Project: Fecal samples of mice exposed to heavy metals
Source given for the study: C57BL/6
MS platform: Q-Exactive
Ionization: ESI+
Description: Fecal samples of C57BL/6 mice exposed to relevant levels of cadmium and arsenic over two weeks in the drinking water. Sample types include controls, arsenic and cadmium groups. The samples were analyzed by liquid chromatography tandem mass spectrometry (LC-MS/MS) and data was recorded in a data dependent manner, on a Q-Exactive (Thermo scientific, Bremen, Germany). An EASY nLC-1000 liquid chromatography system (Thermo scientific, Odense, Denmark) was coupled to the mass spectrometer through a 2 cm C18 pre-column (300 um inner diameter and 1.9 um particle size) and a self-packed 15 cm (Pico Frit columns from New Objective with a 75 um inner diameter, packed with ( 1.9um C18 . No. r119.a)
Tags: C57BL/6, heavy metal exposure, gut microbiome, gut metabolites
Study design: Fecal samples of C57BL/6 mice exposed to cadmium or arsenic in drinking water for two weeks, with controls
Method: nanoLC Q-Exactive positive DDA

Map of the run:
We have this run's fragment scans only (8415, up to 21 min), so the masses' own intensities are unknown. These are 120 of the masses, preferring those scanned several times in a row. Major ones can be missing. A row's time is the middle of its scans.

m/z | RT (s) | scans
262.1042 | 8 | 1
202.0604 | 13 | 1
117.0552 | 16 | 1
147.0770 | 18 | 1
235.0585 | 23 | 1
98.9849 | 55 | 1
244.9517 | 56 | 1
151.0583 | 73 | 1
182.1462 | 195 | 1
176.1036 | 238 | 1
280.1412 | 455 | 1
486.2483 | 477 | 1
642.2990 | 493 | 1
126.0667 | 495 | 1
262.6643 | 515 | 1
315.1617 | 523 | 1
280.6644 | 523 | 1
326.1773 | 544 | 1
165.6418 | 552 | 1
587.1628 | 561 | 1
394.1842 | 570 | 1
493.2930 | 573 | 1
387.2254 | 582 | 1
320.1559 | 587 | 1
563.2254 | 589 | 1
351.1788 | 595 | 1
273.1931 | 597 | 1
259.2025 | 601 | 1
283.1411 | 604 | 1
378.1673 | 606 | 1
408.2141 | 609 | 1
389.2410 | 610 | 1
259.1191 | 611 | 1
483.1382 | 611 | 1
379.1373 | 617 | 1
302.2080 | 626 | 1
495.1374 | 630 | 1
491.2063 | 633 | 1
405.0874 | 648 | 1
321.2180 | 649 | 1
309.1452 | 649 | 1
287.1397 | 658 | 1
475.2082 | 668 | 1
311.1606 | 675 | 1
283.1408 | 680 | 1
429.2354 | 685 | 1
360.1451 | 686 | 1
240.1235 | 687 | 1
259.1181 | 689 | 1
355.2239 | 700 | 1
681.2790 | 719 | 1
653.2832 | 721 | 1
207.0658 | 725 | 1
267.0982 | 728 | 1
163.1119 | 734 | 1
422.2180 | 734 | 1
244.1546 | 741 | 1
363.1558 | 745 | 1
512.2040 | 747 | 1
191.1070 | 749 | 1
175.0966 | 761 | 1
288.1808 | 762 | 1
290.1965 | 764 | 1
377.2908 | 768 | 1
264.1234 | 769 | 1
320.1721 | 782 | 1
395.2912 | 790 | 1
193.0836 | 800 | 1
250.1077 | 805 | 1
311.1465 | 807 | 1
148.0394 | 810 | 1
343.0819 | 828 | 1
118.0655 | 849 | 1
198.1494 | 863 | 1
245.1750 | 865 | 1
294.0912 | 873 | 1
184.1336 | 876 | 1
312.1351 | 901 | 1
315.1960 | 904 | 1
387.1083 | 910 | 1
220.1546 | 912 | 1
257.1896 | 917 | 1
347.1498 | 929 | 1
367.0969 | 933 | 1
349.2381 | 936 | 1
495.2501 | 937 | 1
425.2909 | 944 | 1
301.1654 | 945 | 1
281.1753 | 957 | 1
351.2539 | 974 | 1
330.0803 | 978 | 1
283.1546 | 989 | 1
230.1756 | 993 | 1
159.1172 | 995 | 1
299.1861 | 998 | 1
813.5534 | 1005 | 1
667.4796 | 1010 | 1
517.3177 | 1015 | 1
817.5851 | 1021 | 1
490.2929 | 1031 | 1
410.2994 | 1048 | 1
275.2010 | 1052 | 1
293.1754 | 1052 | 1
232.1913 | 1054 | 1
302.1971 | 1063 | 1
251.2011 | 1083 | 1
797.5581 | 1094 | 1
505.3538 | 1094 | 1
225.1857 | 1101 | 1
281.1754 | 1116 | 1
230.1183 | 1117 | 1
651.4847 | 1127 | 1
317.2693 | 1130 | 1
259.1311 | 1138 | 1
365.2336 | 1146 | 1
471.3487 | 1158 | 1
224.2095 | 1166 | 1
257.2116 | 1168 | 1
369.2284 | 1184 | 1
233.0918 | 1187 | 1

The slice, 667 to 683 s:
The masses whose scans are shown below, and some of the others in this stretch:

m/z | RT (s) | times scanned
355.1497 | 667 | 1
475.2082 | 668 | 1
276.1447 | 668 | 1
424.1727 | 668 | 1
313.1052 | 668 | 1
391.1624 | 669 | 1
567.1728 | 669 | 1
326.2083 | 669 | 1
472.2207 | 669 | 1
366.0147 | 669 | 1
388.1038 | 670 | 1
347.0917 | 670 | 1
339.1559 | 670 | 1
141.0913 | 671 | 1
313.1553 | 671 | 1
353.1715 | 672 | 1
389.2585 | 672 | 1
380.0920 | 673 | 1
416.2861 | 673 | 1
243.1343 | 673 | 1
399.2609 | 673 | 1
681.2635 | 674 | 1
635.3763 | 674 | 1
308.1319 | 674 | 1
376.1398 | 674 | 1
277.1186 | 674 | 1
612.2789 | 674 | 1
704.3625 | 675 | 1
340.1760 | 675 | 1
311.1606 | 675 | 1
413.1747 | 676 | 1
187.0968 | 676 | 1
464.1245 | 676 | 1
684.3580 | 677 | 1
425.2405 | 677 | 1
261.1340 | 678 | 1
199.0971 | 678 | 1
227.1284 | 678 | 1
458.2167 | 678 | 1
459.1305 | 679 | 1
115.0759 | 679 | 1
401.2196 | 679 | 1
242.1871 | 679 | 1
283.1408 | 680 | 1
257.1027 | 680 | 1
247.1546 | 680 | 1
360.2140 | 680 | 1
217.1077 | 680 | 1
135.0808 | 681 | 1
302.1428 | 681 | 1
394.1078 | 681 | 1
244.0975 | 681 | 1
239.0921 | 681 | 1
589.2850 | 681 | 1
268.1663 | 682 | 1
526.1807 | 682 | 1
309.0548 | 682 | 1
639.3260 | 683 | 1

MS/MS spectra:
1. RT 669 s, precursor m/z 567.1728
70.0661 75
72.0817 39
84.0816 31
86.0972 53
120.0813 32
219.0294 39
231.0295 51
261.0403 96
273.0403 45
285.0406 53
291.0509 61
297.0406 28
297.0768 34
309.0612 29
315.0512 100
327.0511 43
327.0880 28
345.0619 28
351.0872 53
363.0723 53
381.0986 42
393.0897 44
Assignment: Fragments with one fitting formula: 120.0813 C8H10N+, 86.0972 C5H12N+, 84.0816 C5H10N+, 72.0817 C4H10N+, 70.0661 C4H8N+. Commonly read as 120.0813 (phenylalanine immonium), 86.0972 (leucine or isoleucine immonium), 84.0816 (lysine or pipecolate immonium), though other structures fit. Formula: undetermined. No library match.

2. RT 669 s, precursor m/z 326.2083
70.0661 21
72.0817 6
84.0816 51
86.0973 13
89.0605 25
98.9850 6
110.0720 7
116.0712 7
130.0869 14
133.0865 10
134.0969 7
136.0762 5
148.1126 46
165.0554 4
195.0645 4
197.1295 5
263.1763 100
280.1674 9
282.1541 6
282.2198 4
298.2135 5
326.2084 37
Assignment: Ion formula probably C16H28N3O4+. This spectrum alone may not be enough to confirm it.
Annotated peaks: 326.2084: precursor; 298.2135: C15H28N3O3+ (CO lost); 282.2198: C15H28N3O2+ (CO2 lost); 280.1674: C14H22N3O3+ (C2H6O lost); 263.1763: C15H23N2O2+ (CH5NO2 lost); 197.1295: C10H17N2O2+; 165.0554: C9H9O3+; 148.1126: C10H14N+; 136.0762: C8H10NO+; 134.0969: C9H12N+; 130.0869: C6H12NO2+; 116.0712: C5H10NO2+; 110.0720: C5H8N3+; 86.0973: C5H12N+; 84.0816: C5H10N+; 72.0817: C4H10N+; 70.0661: C4H8N+

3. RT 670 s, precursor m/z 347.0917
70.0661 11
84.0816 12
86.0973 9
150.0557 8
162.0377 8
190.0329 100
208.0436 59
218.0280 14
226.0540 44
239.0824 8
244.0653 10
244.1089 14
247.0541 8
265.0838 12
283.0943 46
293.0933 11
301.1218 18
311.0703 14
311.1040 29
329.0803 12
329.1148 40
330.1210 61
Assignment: Ion C13H19N2O7S+, likely [M+H]+ of C13H18N2O7S; structure open.
Annotated peaks: 311.0703: C13H15N2O5S+ (2 H2O lost); 283.0943: C12H15N2O6+ (CH4OS lost); 265.0838: C12H13N2O5+; 247.0541: C12H11N2O2S+; 244.0653: C10H14NO4S+; 226.0540: C10H12NO3S+; 218.0280: C11H8NO2S+; 208.0436: C10H10NO2S+; 190.0329: C10H8NOS+; 162.0377: C9H8NS+; 150.0557: C8H8NO2+; 86.0973: C5H12N+; 84.0816: C5H10N+; 70.0661: C4H8N+

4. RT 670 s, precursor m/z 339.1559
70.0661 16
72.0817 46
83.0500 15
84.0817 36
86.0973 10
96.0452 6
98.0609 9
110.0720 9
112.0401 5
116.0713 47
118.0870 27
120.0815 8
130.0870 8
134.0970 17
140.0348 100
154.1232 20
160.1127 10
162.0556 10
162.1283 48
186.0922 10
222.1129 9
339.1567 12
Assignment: Ion C16H23N2O6+, likely [M+H]+ of C16H22N2O6; structure open. Class: Carboxylic acids and derivatives.
Annotated peaks: 339.1567: precursor; 222.1129: C12H16NO3+; 186.0922: C12H12NO+; 162.1283: C11H16N+; 162.0556: C9H8NO2+; 160.1127: C11H14N+; 154.1232: C9H16NO+; 140.0348: C6H6NO3+; 134.0970: C9H12N+; 130.0870: C6H12NO2+; 120.0815: C8H10N+; 118.0870: C5H12NO2+; 116.0713: C5H10NO2+; 112.0401: C5H6NO2+; 98.0609: C5H8NO+; 96.0452: C5H6NO+; 86.0973: C5H12N+; 84.0817: C5H10N+; 83.0500: C5H7O+; 72.0817: C4H10N+; 70.0661: C4H8N+

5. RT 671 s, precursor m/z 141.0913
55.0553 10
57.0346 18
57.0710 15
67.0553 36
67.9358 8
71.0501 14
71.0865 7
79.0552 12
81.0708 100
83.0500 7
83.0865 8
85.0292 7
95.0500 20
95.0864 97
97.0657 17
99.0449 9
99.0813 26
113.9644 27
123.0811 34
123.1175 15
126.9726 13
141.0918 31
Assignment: The ion is C8H13O2+.
Annotated peaks: 141.0918: precursor; 123.0811: C8H11O+ (H2O lost); 99.0813: C6H11O+ (C2H2O lost); 99.0449: C5H7O2+ (C3H6 lost); 97.0657: C6H9O+ (C2H4O lost); 95.0864: C7H11+ (CH2O2 lost); 95.0500: C6H7O+ (C2H6O lost); 85.0292: C4H5O2+ (C4H8 lost); 83.0865: C6H11+ (C2H2O2 lost); 83.0500: C5H7O+ (C3H6O lost); 81.0708: C6H9+ (C2H4O2 lost); 79.0552: C6H7+ (C2H6O2 lost); 71.0865: C5H11+ (C3H2O2 lost); 71.0501: C4H7O+ (C4H6O lost); 67.0553: C5H7+ (C3H6O2 lost); 57.0710: C4H9+ (C4H4O2 lost); 57.0346: C3H5O+ (C5H8O lost); 55.0553: C4H7+ (C4H6O2 lost)

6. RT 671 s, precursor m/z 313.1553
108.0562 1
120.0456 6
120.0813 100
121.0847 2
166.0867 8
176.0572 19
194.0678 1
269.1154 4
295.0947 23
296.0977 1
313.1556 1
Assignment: Tentatively Phe-Phe, NC(Cc1ccccc1)C(=O)NC(Cc1ccccc1)C(=O)O or a related isomer (C18H20N2O3, [M+H]+). Class: Carboxylic acids and derivatives.
Candidates for C18H20N2O3 [M+H]+, with the chance of each: Phe-Phe, NC(Cc1ccccc1)C(=O)NC(Cc1ccccc1)C(=O)O 0.27; not listed 0.73
Annotated peaks: 313.1556: precursor; 166.0867: C9H12NO2+; 120.0813: C8H10N+; 120.0456: C7H6NO+

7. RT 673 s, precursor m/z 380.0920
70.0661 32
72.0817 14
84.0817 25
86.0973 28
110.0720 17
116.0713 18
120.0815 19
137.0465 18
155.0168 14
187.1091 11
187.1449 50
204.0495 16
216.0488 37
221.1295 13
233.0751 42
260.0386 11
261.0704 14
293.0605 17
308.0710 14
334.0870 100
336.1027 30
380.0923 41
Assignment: Neutral losses: CO2 to 336.1027, CH2O2 to 334.0870. Fragments with one fitting formula: 137.0465 C5H5N4O+, 120.0815 C8H10N+, 116.0713 C5H10NO2+, 110.0720 C5H8N3+, 86.0973 C5H12N+, 84.0817 C5H10N+, 72.0817 C4H10N+, 70.0661 C4H8N+. Commonly read as 120.0815 (phenylalanine immonium), 110.0720 (histidine immonium), 86.0973 (leucine or isoleucine immonium), though other structures fit. Formula: undetermined. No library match.

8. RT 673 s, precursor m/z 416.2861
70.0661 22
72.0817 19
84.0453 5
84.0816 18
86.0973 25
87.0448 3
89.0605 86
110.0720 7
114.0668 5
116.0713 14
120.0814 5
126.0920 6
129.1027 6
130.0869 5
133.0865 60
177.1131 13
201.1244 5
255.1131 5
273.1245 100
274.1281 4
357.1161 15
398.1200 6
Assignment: Fragments with one fitting formula: 133.0865 C6H13O3+, 130.0869 C6H12NO2+, 129.1027 C6H13N2O+, 126.0920 C7H12NO+, 116.0713 C5H10NO2+, 114.0668 C4H8N3O+, 110.0720 C5H8N3+, 89.0605 C4H9O2+, 86.0973 C5H12N+, 84.0816 C5H10N+, 72.0817 C4H10N+, 70.0661 C4H8N+. Commonly read as 133.0865 (polyethylene glycol unit), 89.0605 (polyethylene glycol unit), 86.0973 (leucine or isoleucine immonium), though other structures fit. Formula: undetermined. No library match.

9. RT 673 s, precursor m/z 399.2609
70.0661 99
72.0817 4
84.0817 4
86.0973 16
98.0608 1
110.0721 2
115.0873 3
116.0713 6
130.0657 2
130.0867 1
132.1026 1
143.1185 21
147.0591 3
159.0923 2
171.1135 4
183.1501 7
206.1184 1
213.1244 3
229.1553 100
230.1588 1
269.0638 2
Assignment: Tentatively CCC(C)C(NC(=O)C1CCCN1C(=O)C(NC(=O)C(C)N)C(C)C)C(=O)O or a related isomer (C19H34N4O5, [M+H]+).
Candidates for C19H34N4O5 [M+H]+, with the chance of each: CCC(C)C(NC(=O)C1CCCN1C(=O)C(NC(=O)C(C)N)C(C)C)C(=O)O 0.36; CC(C)CC(NC(=O)C1CCCN1C(=O)C(NC(=O)C(C)N)C(C)C)C(=O)O (in silico) 0.03; not listed 0.61
Annotated peaks: 229.1553: C11H21N2O3+; 183.1501: C10H19N2O+; 143.1185: C7H15N2O+; 116.0713: C5H10NO2+; 86.0973: C5H12N+; 84.0817: C5H10N+; 70.0661: C4H8N+

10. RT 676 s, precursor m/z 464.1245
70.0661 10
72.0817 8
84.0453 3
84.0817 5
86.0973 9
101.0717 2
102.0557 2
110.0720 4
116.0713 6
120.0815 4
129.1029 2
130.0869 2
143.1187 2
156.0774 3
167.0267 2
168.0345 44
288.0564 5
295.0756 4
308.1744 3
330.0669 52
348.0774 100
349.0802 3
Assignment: Fragments with one fitting formula: 116.0713 C5H10NO2+, 86.0973 C5H12N+, 84.0817 C5H10N+, 72.0817 C4H10N+, 70.0661 C4H8N+. Formula: undetermined. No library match.

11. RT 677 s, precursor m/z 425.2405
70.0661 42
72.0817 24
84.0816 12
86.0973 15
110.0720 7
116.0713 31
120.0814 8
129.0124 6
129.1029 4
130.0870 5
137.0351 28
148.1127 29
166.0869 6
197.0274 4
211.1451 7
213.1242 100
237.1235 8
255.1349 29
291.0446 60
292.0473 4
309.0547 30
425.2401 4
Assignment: Ion formula probably C20H33N4O6+.
Annotated peaks: 425.2401: precursor; 255.1349: C12H19N2O4+; 213.1242: C10H17N2O3+; 211.1451: C11H19N2O2+; 166.0869: C9H12NO2+; 148.1127: C10H14N+; 137.0351: C6H5N2O2+; 130.0870: C6H12NO2+; 120.0814: C8H10N+; 116.0713: C5H10NO2+; 110.0720: C5H8N3+; 86.0973: C5H12N+; 84.0816: C5H10N+; 72.0817: C4H10N+; 70.0661: C4H8N+

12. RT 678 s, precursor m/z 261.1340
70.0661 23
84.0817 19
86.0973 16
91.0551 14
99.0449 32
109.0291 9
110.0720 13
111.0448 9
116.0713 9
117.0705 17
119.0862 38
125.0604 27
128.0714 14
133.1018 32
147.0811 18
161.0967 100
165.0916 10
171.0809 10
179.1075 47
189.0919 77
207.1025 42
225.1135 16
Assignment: Neutral losses: 2 H2O to 225.1135, 3 H2O to 207.1025. Fragments with one fitting formula: 128.0714 C6H10NO2+, 125.0604 C7H9O2+, 116.0713 C5H10NO2+, 111.0448 C6H7O2+, 110.0720 C5H8N3+, 99.0449 C5H7O2+, 86.0973 C5H12N+, 84.0817 C5H10N+, 70.0661 C4H8N+. Commonly read as 86.0973 (leucine or isoleucine immonium), 84.0817 (lysine or pipecolate immonium), 70.0661 (proline immonium), though other structures fit. Formula: undetermined. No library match.

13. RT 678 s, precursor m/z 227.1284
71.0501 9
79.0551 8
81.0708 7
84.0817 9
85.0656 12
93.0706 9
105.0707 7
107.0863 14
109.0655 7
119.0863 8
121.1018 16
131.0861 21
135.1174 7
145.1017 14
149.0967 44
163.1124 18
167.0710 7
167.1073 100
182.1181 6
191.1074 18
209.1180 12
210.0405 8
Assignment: Likely 12-hydroxyjasmonic acid, O=C(O)CC1CCC(=O)C1CC=CCCO or a close isomer (C12H18O4, [M+H]+). Class: Fatty Acyls.
Candidates for C12H18O4 [M+H]+, with the chance of each: 12-hydroxyjasmonic acid, O=C(O)CC1CCC(=O)C1CC=CCCO 0.42; 5-[2-(5-acetyloxolan-2-yl)ethyl]oxolan-2-one, CC(=O)C1CCC(CCC2CCC(=O)O2)O1 0.03; not listed 0.55
Annotated peaks: 209.1180: C12H17O3+ (H2O lost); 191.1074: C12H15O2+ (2 H2O lost); 167.1073: C10H15O2+ (C2H4O2 lost); 167.0710: C9H11O3+ (C3H8O lost); 163.1124: C11H15O+ (CH2O2 + H2O lost); 149.0967: C10H13O+ (C2H6O3 lost); 145.1017: C11H13+; 135.1174: C10H15+ (C2H4O4 lost); 131.0861: C10H11+; 121.1018: C9H13+; 119.0863: C9H11+; 109.0655: C7H9O+; 107.0863: C8H11+; 105.0707: C8H9+; 93.0706: C7H9+; 85.0656: C5H9O+; 81.0708: C6H9+; 79.0551: C6H7+; 71.0501: C4H7O+

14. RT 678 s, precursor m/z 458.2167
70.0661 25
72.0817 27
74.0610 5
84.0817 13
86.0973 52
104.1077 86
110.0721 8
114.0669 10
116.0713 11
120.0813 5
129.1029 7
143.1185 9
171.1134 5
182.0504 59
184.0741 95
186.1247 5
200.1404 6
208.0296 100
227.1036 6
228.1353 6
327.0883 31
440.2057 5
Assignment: Fragments with one fitting formula: 143.1185 C7H15N2O+, 129.1029 C6H13N2O+, 120.0813 C8H10N+, 116.0713 C5H10NO2+, 114.0669 C4H8N3O+, 110.0721 C5H8N3+, 104.1077 C5H14NO+, 86.0973 C5H12N+, 84.0817 C5H10N+, 72.0817 C4H10N+, 70.0661 C4H8N+. Commonly read as 104.1077 (choline), 70.0661 (proline immonium), though other structures fit. Formula: undetermined. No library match.

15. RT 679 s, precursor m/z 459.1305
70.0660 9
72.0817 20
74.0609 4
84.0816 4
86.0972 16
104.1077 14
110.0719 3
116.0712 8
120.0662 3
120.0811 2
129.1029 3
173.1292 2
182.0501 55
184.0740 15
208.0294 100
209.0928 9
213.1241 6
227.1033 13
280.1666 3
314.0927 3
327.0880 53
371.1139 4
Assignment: Ion C16H23N6O8S+, likely [M+H]+ of C16H22N6O8S; structure open. Class: Purine nucleosides.
Candidates for C16H22N6O8S [M+H]+, with the chance of each: CSc1nc(NC(=O)NC(C(=O)O)C(C)O)c2ncn(C3OC(CO)C(O)C3O)c2n1 0.44; CSc1nc(N(C(N)=O)C(C(=O)O)C(C)O)c2ncn(C3OC(CO)C(O)C3O)c2n1 0.04; not listed 0.52
Annotated peaks: 371.1139: C13H19N6O5S+ (C3H4O3 lost); 227.1033: C10H15N2O4+; 213.1241: C10H17N2O3+; 209.0928: C10H13N2O3+; 116.0712: C5H10NO2+; 104.1077: C5H14NO+; 86.0972: C5H12N+; 84.0816: C5H10N+; 72.0817: C4H10N+; 70.0660: C4H8N+

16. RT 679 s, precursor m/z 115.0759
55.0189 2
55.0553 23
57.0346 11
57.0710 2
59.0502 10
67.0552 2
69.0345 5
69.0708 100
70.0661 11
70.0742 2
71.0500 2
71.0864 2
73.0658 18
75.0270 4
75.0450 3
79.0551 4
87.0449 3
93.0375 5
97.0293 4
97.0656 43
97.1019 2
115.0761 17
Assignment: Neutral losses: H2O to 97.0656, C2H2O to 73.0658, CH2O2 to 69.0708, C2H4O2 to 55.0553. Fragments with one fitting formula: 97.0656 C6H9O+, 73.0658 C4H9O+, 70.0661 C4H8N+, 69.0708 C5H9+. Formula: undetermined. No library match.

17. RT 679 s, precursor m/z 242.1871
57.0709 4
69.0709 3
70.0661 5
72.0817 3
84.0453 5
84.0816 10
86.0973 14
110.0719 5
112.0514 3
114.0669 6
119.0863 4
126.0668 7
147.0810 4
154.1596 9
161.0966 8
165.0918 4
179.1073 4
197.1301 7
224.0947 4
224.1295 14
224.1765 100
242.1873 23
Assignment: Ion C12H24N3O2+, likely [M+H]+ of C12H23N3O2; structure open.
Annotated peaks: 242.1873: precursor; 224.1765: C12H22N3O+ (H2O lost); 197.1301: C10H17N2O2+ (C2H7N lost); 154.1596: C10H20N+ (C2H4N2O2 lost); 126.0668: C5H8N3O+; 119.0863: C9H11+; 114.0669: C4H8N3O+; 110.0719: C5H8N3+; 86.0973: C5H12N+; 84.0816: C5H10N+; 84.0453: C4H6NO+; 70.0661: C4H8N+; 57.0709: C4H9+

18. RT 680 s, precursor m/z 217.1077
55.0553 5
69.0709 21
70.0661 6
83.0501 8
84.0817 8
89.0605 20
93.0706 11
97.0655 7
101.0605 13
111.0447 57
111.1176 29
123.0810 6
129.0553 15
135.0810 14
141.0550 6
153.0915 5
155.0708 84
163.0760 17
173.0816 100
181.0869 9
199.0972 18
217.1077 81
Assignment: Ion formula probably C10H17O5+.
Annotated peaks: 217.1077: precursor; 199.0972: C10H15O4+ (H2O lost); 181.0869: C10H13O3+ (2 H2O lost); 173.0816: C8H13O4+ (C2H4O lost); 163.0760: C10H11O2+ (3 H2O lost); 155.0708: C8H11O3+ (C2H6O2 lost); 153.0915: C9H13O2+ (CH2O2 + H2O lost); 141.0550: C7H9O3+ (C3H8O2 lost); 135.0810: C9H11O+; 129.0553: C6H9O3+ (C4H8O2 lost); 123.0810: C8H11O+ (C2H6O4 lost); 111.1176: C8H15+; 111.0447: C6H7O2+; 101.0605: C5H9O2+; 97.0655: C6H9O+; 93.0706: C7H9+; 89.0605: C4H9O2+; 83.0501: C5H7O+; 69.0709: C5H9+; 55.0553: C4H7+

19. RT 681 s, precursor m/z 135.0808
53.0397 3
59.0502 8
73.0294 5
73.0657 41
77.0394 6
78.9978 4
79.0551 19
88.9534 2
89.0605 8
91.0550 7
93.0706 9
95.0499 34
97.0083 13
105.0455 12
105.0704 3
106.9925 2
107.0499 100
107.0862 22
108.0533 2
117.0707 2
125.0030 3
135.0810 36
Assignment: The ion is C9H11O+.
Annotated peaks: 135.0810: precursor; 107.0862: C8H11+ (CO lost); 107.0499: C7H7O+ (C2H4 lost); 95.0499: C6H7O+ (C3H4 lost); 93.0706: C7H9+ (C2H2O lost); 91.0550: C7H7+ (C2H4O lost); 79.0551: C6H7+ (C3H4O lost); 77.0394: C6H5+ (C3H6O lost); 59.0502: C3H7O+ (C6H4 lost)

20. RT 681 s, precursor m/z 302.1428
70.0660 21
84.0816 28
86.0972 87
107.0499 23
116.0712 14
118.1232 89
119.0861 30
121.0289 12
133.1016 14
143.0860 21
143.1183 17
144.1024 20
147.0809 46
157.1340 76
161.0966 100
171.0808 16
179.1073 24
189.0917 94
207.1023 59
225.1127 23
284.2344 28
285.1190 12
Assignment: Formula candidates: C14H24NO4S+ 0.90. If C14H24NO4S+: fragment formulas: 225.1127 C12H17O4+, 207.1023 C12H15O3+, 189.0917 C12H13O2+, 179.1073 C11H15O2+, 171.0808 C12H11O+, 161.0966 C11H13O+, 147.0809 C10H11O+, 144.1024 C7H14NO2+, 143.0860 C11H11+, 133.1016 C10H13+, 121.0289 C7H5O2+, 119.0861 C9H11+, 118.1232 C6H16NO+, 116.0712 C5H10NO2+, 107.0499 C7H7O+, 86.0972 C5H12N+, 84.0816 C5H10N+, 70.0660 C4H8N+. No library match.

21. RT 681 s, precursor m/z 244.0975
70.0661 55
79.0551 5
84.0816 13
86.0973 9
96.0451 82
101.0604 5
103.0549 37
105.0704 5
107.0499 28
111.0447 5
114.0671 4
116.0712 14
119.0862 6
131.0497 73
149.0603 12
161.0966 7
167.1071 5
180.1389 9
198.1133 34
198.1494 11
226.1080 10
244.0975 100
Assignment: The ion is C14H14NO3+.
Candidates for C14H14NO3 [M]+, with the chance of each: 2-(3-hydroxypyridin-1-ium-1-yl)-3-phenylpropanoate, O=C(O)C(Cc1ccccc1)[n+]1cccc(O)c1 0.11; not listed 0.89
Annotated peaks: 244.0975: precursor; 161.0966: C11H13O+ (C3HNO2 lost); 149.0603: C9H9O2+ (C5H5NO lost); 131.0497: C9H7O+; 119.0862: C9H11+; 111.0447: C6H7O2+; 107.0499: C7H7O+; 105.0704: C8H9+; 103.0549: C8H7+; 101.0604: C5H9O2+; 96.0451: C5H6NO+; 79.0551: C6H7+; 70.0661: C4H8N+

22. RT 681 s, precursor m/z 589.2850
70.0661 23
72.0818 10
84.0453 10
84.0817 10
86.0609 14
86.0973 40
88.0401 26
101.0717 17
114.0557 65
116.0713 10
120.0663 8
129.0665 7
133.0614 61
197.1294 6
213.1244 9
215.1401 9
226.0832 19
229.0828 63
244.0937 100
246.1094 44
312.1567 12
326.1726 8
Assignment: Fragments with one fitting formula: 129.0665 C5H9N2O2+, 120.0663 C4H10NO3+, 116.0713 C5H10NO2+, 114.0557 C5H8NO2+, 101.0717 C4H9N2O+, 88.0401 C3H6NO2+, 86.0973 C5H12N+, 86.0609 C4H8NO+, 84.0817 C5H10N+, 84.0453 C4H6NO+, 72.0818 C4H10N+, 70.0661 C4H8N+. Commonly read as 70.0661 (proline immonium), though other structures fit. Formula: undetermined. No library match.

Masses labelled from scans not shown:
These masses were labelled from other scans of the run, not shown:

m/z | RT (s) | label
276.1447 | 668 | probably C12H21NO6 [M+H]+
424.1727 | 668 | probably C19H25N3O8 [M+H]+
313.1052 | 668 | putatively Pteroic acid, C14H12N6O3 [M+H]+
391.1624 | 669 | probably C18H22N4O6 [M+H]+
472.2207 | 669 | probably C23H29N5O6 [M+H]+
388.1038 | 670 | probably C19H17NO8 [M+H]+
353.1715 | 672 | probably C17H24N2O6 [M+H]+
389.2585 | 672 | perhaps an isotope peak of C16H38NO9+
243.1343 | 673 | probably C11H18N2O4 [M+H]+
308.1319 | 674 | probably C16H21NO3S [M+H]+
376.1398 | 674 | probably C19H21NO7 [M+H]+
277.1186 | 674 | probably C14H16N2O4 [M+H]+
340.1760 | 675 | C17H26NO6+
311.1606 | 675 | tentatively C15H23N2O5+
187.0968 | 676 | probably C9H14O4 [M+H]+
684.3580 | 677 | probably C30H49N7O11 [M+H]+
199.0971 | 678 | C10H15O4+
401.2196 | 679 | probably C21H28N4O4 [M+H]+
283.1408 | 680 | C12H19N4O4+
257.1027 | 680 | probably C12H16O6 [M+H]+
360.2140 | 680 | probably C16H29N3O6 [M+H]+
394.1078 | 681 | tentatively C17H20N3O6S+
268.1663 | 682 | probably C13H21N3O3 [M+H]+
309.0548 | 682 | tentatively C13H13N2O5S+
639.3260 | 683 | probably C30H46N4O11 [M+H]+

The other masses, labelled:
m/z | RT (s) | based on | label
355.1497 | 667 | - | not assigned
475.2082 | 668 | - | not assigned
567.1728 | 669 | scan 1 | not assigned
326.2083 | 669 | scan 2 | tentatively C16H28N3O4+
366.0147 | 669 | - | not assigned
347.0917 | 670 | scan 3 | probably C13H18N2O7S [M+H]+
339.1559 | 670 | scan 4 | probably C16H22N2O6 [M+H]+
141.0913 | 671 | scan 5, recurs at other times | C8H13O2+ (perhaps background, or a peak's tail)
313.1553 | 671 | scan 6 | tentatively Phe-Phe or an isomer, C18H20N2O3 [M+H]+
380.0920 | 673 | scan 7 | not assigned
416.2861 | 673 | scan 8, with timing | probably [M+NH4]+ of the molecule that gives 399.2609 (C19H34N4O5)
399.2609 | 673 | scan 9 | tentatively CCC(C)C(NC(=O)C1CCCN1C(=O)C(NC(=O)C(C)N)C(C)C)C(=O)O or an isomer, C19H34N4O5 [M+H]+
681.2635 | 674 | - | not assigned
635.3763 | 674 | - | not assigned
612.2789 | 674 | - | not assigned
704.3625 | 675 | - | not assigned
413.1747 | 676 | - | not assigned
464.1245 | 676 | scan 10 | not assigned
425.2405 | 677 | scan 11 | tentatively C20H33N4O6+
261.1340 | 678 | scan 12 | not assigned
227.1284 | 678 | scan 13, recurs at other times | likely 12-hydroxyjasmonic acid or an isomer, C12H18O4 [M+H]+ (perhaps background, or a peak's tail)
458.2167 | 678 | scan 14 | not assigned
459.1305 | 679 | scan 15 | probably C16H22N6O8S [M+H]+
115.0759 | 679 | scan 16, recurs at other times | not assigned (perhaps background, or a peak's tail)
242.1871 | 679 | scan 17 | probably C12H23N3O2 [M+H]+
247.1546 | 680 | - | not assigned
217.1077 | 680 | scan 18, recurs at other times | tentatively C10H17O5+ (perhaps background, or a peak's tail)
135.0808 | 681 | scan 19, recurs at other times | C9H11O+ (perhaps background, or a peak's tail)
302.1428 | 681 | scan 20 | not assigned
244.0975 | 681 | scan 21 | C14H14NO3+
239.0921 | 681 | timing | probably [M+H-H2O]+ of the molecule that gives 257.1027 (C12H16O6)
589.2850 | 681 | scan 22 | not assigned
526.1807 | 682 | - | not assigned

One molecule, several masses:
- At 673 s, 2 masses probably come from one molecule, tentatively CCC(C)C(NC(=O)C1CCCN1C(=O)C(NC(=O)C(C)N)C(C)C)C(=O)O or an isomer (C19H34N4O5): 399.2609 [M+H]+ and 416.2861 [M+NH4]+.
- At 680 s, 2 masses probably come from one molecule, C12H16O6: 257.1027 [M+H]+ and 239.0921 [M+H-H2O]+.